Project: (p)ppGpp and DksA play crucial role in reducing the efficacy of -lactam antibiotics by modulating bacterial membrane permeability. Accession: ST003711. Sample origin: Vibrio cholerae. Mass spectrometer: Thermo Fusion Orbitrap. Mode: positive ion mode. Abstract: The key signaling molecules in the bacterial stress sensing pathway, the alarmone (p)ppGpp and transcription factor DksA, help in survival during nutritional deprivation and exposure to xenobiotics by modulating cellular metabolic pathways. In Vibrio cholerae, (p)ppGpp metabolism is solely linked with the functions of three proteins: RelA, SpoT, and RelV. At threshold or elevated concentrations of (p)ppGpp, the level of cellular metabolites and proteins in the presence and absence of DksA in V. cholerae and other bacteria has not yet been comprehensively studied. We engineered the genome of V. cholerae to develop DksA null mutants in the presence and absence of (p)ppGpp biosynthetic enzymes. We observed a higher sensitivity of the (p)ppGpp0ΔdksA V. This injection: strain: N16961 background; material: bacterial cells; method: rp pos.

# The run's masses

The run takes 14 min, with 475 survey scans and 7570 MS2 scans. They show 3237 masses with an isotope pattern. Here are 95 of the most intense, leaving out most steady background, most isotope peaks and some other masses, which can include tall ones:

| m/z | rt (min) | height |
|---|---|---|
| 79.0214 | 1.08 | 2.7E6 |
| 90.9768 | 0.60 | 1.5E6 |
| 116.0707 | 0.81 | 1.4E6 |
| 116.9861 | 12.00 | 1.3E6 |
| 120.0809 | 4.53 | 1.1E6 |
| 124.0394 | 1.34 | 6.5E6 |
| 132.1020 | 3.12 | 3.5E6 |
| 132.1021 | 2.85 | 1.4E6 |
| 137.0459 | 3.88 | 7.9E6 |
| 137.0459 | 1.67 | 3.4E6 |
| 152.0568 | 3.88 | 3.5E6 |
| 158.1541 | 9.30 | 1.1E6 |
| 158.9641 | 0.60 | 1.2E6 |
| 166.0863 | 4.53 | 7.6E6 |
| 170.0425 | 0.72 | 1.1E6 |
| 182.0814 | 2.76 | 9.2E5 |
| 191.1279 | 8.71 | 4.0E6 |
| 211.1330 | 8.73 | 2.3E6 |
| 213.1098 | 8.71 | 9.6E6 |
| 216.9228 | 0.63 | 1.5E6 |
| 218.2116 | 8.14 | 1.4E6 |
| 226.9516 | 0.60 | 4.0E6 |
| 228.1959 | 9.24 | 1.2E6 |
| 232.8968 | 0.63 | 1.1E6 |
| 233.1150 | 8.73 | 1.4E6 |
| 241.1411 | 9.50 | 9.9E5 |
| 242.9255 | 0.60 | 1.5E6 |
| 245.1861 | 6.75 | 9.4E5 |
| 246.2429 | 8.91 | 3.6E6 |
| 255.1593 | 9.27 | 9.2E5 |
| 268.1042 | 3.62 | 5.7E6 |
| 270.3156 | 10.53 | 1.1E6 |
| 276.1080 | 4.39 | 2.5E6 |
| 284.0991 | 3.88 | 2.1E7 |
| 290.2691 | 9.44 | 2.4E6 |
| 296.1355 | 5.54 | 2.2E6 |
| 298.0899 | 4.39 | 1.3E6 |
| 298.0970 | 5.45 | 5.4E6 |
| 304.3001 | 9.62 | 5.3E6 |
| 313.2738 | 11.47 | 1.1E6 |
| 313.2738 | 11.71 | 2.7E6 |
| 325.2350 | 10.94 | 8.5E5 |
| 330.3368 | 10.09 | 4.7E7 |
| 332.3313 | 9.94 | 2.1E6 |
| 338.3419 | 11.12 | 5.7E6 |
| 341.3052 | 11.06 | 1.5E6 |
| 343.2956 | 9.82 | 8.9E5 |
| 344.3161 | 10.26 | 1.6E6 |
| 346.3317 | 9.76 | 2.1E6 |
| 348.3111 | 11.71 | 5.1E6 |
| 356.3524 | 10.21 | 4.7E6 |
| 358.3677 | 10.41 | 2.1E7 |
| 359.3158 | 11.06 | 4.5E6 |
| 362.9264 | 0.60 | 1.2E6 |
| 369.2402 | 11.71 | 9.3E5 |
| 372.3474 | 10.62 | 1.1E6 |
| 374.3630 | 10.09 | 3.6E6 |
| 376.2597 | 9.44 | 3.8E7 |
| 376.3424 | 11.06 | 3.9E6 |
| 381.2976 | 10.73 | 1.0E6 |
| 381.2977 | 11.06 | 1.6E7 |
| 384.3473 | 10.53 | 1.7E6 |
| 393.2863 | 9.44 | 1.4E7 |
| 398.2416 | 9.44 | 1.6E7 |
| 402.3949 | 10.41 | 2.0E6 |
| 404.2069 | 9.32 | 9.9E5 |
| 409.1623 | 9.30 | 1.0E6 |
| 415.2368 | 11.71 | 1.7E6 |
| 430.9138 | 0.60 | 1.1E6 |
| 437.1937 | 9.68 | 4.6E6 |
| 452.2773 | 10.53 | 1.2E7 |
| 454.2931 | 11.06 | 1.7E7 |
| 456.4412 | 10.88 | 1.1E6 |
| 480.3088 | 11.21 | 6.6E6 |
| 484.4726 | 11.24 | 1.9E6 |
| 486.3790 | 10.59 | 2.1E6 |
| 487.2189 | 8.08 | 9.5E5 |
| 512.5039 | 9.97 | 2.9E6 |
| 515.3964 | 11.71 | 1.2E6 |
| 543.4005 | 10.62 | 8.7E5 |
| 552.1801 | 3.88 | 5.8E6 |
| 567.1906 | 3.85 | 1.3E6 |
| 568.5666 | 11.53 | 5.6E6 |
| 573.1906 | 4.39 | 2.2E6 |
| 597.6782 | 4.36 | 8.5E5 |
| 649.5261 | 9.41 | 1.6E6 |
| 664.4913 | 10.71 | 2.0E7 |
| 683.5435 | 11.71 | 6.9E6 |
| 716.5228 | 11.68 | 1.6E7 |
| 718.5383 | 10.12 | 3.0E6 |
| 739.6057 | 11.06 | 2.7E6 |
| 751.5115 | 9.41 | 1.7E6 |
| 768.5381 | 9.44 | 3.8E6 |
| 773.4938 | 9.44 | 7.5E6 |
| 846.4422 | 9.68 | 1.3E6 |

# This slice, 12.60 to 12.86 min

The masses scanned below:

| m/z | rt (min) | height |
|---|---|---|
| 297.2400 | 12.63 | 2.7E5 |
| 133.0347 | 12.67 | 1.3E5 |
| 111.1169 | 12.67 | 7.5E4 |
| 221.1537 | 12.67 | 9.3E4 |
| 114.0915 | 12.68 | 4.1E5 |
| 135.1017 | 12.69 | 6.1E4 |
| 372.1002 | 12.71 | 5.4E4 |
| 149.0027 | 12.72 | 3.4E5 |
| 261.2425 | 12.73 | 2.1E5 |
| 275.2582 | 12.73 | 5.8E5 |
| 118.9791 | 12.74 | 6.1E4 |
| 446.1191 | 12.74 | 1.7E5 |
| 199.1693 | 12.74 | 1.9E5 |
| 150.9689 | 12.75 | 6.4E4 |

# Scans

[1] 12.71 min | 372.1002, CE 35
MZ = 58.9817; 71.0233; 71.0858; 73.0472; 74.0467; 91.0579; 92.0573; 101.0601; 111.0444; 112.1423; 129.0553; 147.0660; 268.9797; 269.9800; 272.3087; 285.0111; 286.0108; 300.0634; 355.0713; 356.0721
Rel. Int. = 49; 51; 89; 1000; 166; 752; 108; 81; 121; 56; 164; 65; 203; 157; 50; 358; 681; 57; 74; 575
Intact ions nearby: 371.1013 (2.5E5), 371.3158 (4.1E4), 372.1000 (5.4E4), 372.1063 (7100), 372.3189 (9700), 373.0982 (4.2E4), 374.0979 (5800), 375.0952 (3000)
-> Low-mass fragments fit 147.0660 C6H11O4+, 129.0553 C6H9O3+, 111.0444 C6H7O2+, 101.0601 C5H9O2+, 71.0858 C5H11+. Formula: undetermined. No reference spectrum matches.

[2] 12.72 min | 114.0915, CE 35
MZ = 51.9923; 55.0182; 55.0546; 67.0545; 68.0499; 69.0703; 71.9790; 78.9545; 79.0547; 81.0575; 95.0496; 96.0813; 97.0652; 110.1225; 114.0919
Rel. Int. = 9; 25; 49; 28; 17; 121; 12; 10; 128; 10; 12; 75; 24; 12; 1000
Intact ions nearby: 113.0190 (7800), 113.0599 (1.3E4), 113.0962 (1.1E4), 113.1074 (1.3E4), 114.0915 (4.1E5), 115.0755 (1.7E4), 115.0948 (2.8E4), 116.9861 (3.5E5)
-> Ion formula C6H12NO+; adduct and structure open. (p = 1.00).
Peak assignments:
  114.0919 C6H12NO+ precursor
  97.0652 C6H9O+ (loss of NH3)
  96.0813 C6H10N+ (loss of H2O)
  79.0547 C6H7+ (loss of H2O + NH3)
  69.0703 C5H9+ (loss of CH3NO)
  68.0499 C4H6N+ (loss of C2H6O)
  67.0545 C5H7+ (loss of CH5NO)
  55.0546 C4H7+ (loss of C2H5NO)
  55.0182 C3H3O+ (loss of C3H9N)

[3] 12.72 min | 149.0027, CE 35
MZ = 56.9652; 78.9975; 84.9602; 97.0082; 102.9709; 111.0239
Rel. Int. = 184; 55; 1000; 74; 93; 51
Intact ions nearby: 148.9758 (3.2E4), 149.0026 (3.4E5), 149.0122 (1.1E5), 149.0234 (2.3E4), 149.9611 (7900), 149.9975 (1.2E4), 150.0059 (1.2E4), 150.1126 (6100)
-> Likely calcium adduct ion: CaC5H5N2O+. (p = 0.70)

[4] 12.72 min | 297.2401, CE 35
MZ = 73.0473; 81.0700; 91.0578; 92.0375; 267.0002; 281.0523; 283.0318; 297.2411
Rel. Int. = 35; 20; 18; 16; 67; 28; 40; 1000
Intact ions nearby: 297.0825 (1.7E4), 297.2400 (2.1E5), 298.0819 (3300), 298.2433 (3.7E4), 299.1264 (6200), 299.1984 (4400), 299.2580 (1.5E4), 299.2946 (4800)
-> Ion formula C16H34NaO3+; adduct and structure open. This ion alone may not settle the call.

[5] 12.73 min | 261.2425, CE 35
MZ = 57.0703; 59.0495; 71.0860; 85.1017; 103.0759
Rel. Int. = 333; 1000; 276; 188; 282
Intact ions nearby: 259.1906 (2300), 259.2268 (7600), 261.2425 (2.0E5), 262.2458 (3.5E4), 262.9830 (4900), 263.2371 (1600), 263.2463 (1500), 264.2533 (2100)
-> Likely formula C15H32O3 ([M+H]+, ion C15H33O3+). (p = 0.97). Likely class: Organooxygen compounds.
Structure candidates for C15H32O3 [M+H]+, most likely first:
  1-[2-(2-methoxyethoxy)ethoxy]decane, CCCCCCCCCCOCCOCCOC: 0.45
  something else: 0.55
Peak assignments:
  103.0759 C5H11O2+
  85.1017 C6H13+
  71.0860 C5H11+
  59.0495 C3H7O+
  57.0703 C4H9+

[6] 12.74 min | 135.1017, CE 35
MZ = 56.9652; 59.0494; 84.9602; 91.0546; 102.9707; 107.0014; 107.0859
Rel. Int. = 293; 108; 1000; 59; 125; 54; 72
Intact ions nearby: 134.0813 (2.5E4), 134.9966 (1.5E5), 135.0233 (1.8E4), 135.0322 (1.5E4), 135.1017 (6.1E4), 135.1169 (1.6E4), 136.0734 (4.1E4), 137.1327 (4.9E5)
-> Ion formula probably C6H15O3+. Much of the strong signal is not assigned to this ion. The spectrum may be mixed.

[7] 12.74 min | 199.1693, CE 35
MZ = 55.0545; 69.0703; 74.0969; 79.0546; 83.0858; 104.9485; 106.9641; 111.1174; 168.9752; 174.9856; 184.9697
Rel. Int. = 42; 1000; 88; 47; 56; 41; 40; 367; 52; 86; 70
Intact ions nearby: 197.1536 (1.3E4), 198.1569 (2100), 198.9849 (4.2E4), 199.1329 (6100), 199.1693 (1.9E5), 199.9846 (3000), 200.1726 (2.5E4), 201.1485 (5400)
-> Likely formula C12H22O2 ([M+H]+, ion C12H23O2+). (p = 0.86).
Peak assignments:
  111.1174 C8H15+ (loss of C4H8O2)
  83.0858 C6H11+
  79.0546 C6H7+
  69.0703 C5H9+
  55.0545 C4H7+

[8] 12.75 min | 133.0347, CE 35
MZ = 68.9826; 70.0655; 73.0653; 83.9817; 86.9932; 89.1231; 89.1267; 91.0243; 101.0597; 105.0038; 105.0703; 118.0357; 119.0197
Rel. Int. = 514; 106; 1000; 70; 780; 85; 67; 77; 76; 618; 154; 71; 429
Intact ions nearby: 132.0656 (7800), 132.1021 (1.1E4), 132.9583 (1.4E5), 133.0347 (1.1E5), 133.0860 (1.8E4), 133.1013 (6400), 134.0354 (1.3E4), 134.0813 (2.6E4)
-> Likely magnesium adduct ion: MgC3H9O4+. (p = 0.97) The spectrum may be mixed.

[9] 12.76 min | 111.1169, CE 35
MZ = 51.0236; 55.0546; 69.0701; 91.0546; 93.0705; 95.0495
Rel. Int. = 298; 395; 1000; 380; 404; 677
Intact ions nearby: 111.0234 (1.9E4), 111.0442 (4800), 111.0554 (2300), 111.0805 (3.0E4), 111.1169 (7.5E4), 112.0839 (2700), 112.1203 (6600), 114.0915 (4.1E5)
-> Ion formula C8H15+; adduct and structure open.

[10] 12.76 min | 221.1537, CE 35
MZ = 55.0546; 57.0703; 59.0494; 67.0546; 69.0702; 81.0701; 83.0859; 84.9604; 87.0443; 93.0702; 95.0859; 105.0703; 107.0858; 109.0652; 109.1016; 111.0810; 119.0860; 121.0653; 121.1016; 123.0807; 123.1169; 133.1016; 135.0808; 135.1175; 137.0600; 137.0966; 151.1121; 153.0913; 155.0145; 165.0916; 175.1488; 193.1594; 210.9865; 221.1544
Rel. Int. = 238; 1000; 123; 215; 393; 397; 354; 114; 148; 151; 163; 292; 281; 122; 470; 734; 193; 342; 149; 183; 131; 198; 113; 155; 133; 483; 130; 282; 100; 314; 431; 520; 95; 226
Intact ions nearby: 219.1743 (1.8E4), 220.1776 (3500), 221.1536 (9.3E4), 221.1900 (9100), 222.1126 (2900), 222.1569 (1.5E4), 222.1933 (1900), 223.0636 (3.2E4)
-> Ion formula C14H21O2+; adduct and structure open. (p = 1.00).
Peak assignments:
  221.1544 C14H21O2+ precursor
  193.1594 C13H21O+ (loss of CO)
  175.1488 C13H19+ (loss of CH2O2)
  165.0916 C10H13O2+ (loss of C4H8)
  153.0913 C9H13O2+ (loss of C5H8)
  151.1121 C10H15O+ (loss of C4H6O)
  137.0966 C9H13O+ (loss of C5H8O)
  137.0600 C8H9O2+ (loss of C6H12)
  135.1175 C10H15+ (loss of C4H6O2)
  135.0808 C9H11O+ (loss of C5H10O)
  133.1016 C10H13+ (loss of C4H8O2)
  123.1169 C9H15+ (loss of C5H6O2)
  123.0807 C8H11O+ (loss of C6H10O)
  121.1016 C9H13+
  121.0653 C8H9O+
  119.0860 C9H11+
  111.0810 C7H11O+
  109.1016 C8H13+
  109.0652 C7H9O+
  107.0858 C8H11+
  105.0703 C8H9+
  95.0859 C7H11+
  93.0702 C7H9+
  87.0443 C4H7O2+
  83.0859 C6H11+
  81.0701 C6H9+
  69.0702 C5H9+
  67.0546 C5H7+
  59.0494 C3H7O+
  57.0703 C4H9+
  55.0546 C4H7+

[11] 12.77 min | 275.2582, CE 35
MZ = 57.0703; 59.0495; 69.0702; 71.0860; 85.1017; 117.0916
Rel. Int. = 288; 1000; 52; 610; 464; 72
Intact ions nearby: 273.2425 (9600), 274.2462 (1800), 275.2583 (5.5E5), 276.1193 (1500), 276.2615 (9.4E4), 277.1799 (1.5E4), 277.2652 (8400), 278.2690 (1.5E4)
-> Likely formula C16H34O3 ([M+H]+, ion C16H35O3+). (p = 0.99).
Structure candidates for C16H34O3 [M+H]+, most likely first:
  1-(1-decoxypropan-2-yloxy)propan-2-ol, CCCCCCCCCCOCC(C)OCC(C)O: 0.11
  CC(C)CCCC(C)CCOCC(C)OCC(C)O (in silico): 0.08
  something else: 0.81
Peak assignments:
  117.0916 C6H13O2+
  85.1017 C6H13+
  71.0860 C5H11+
  69.0702 C5H9+
  59.0495 C3H7O+
  57.0703 C4H9+

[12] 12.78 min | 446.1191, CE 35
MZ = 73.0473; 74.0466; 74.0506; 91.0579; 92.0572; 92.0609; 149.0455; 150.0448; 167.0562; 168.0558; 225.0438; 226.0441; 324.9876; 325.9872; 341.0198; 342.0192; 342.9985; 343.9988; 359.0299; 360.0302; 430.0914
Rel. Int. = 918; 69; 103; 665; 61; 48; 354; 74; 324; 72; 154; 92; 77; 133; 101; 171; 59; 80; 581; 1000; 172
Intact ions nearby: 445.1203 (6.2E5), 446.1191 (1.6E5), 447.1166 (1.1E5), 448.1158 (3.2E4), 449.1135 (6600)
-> Reads as siloxane background ion. (p = 0.95)

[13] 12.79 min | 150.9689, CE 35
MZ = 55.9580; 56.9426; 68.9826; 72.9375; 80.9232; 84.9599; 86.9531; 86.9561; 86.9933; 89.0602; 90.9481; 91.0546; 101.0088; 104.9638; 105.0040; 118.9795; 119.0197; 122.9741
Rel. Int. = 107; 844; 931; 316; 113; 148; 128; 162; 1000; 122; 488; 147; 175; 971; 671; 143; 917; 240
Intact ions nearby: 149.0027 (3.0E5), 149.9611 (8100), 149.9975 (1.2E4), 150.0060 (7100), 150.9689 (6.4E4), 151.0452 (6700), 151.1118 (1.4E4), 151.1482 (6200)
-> Likely iron adduct ion: FeC2H7O4+. (p = 0.97)

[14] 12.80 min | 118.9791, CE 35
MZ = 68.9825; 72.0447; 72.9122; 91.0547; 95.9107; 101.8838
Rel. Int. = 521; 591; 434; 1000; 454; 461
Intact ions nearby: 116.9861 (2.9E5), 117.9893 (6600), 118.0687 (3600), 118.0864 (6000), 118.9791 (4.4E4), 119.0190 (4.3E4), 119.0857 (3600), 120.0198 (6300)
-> Reads as inorganic or metal-containing ion. (p = 0.65) The spectrum may be mixed.

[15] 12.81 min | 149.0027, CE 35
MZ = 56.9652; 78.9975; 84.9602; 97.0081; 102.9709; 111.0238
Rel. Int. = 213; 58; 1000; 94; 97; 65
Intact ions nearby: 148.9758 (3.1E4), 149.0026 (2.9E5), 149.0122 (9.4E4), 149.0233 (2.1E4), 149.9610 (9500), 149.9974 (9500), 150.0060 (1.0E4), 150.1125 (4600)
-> Likely calcium adduct ion: CaC5H5N2O+. (p = 0.70)

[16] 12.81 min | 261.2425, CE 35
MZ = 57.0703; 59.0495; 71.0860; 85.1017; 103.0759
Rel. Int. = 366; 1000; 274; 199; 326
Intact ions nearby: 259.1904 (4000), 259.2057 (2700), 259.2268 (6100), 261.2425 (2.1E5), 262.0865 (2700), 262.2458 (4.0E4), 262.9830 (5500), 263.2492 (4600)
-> Likely formula C15H32O3 ([M+H]+, ion C15H33O3+). (p = 0.97). Likely class: Organooxygen compounds.
Structure candidates for C15H32O3 [M+H]+, most likely first:
  1-[2-(2-methoxyethoxy)ethoxy]decane, CCCCCCCCCCOCCOCCOC: 0.45
  something else: 0.55
Peak assignments:
  103.0759 C5H11O2+
  85.1017 C6H13+
  71.0860 C5H11+
  59.0495 C3H7O+
  57.0703 C4H9+

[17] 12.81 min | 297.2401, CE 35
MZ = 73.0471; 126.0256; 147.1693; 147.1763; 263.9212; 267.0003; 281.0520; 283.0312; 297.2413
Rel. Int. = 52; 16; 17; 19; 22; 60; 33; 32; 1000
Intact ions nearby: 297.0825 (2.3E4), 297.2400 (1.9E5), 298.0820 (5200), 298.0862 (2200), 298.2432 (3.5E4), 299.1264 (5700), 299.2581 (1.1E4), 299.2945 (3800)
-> Ion formula C16H34NaO3+; adduct and structure open. This ion alone may not settle the call.

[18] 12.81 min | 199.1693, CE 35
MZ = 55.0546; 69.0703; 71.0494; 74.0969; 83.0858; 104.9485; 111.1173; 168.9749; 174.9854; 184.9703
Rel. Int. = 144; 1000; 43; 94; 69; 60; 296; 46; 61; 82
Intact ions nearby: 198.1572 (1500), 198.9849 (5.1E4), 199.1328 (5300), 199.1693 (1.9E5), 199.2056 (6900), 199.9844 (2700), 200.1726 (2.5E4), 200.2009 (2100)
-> Likely formula C12H22O2 ([M+H]+, ion C12H23O2+). (p = 0.87).
Peak assignments:
  111.1173 C8H15+ (loss of C4H8O2)
  83.0858 C6H11+
  71.0494 C4H7O+
  69.0703 C5H9+
  55.0546 C4H7+

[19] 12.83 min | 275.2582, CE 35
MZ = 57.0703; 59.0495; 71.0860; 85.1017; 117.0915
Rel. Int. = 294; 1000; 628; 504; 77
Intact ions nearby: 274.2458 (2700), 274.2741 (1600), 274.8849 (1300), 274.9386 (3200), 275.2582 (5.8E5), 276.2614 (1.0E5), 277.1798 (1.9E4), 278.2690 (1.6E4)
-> Likely formula C16H34O3 ([M+H]+, ion C16H35O3+). (p = 0.99).
Structure candidates for C16H34O3 [M+H]+, most likely first:
  1-(1-decoxypropan-2-yloxy)propan-2-ol, CCCCCCCCCCOCC(C)OCC(C)O: 0.11
  CC(C)CCCC(C)CCOCC(C)OCC(C)O (in silico): 0.08
  something else: 0.81
Peak assignments:
  117.0915 C6H13O2+
  85.1017 C6H13+
  71.0860 C5H11+
  59.0495 C3H7O+
  57.0703 C4H9+

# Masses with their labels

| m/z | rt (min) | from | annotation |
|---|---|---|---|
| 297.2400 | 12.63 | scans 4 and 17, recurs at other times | probably C16H34NaO3+ (perhaps background, or a peak's tail) |
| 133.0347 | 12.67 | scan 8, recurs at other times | probably a magnesium adduct ion (perhaps background, or a peak's tail) |
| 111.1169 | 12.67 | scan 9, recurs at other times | probably C8H15+ (perhaps background, or a peak's tail) |
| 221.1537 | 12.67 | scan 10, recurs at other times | C14H21O2+ (perhaps background, or a peak's tail) |
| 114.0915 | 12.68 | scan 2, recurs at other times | C6H12NO+ (perhaps background, or a peak's tail) |
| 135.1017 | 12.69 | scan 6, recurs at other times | tentatively C6H15O3+ (the spectrum may be mixed) (perhaps background, or a peak's tail) |
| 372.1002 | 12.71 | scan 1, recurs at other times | unlabelled (perhaps background, or a peak's tail) |
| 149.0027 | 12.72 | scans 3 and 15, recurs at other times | probably a calcium adduct ion (perhaps background, or a peak's tail) |
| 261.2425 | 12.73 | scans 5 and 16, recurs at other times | probably C15H32O3 [M+H]+ (perhaps background, or a peak's tail) |
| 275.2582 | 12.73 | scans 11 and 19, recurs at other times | probably C16H34O3 [M+H]+ (perhaps background, or a peak's tail) |
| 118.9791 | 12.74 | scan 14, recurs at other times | probably an inorganic or metal-containing ion (perhaps background, or a peak's tail) |
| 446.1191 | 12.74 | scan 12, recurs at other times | probably a siloxane background ion (perhaps background, or a peak's tail) |
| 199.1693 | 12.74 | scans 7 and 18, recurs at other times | probably C12H22O2 [M+H]+ (perhaps background, or a peak's tail) |
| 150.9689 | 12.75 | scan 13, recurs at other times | probably an iron adduct ion (perhaps background, or a peak's tail) |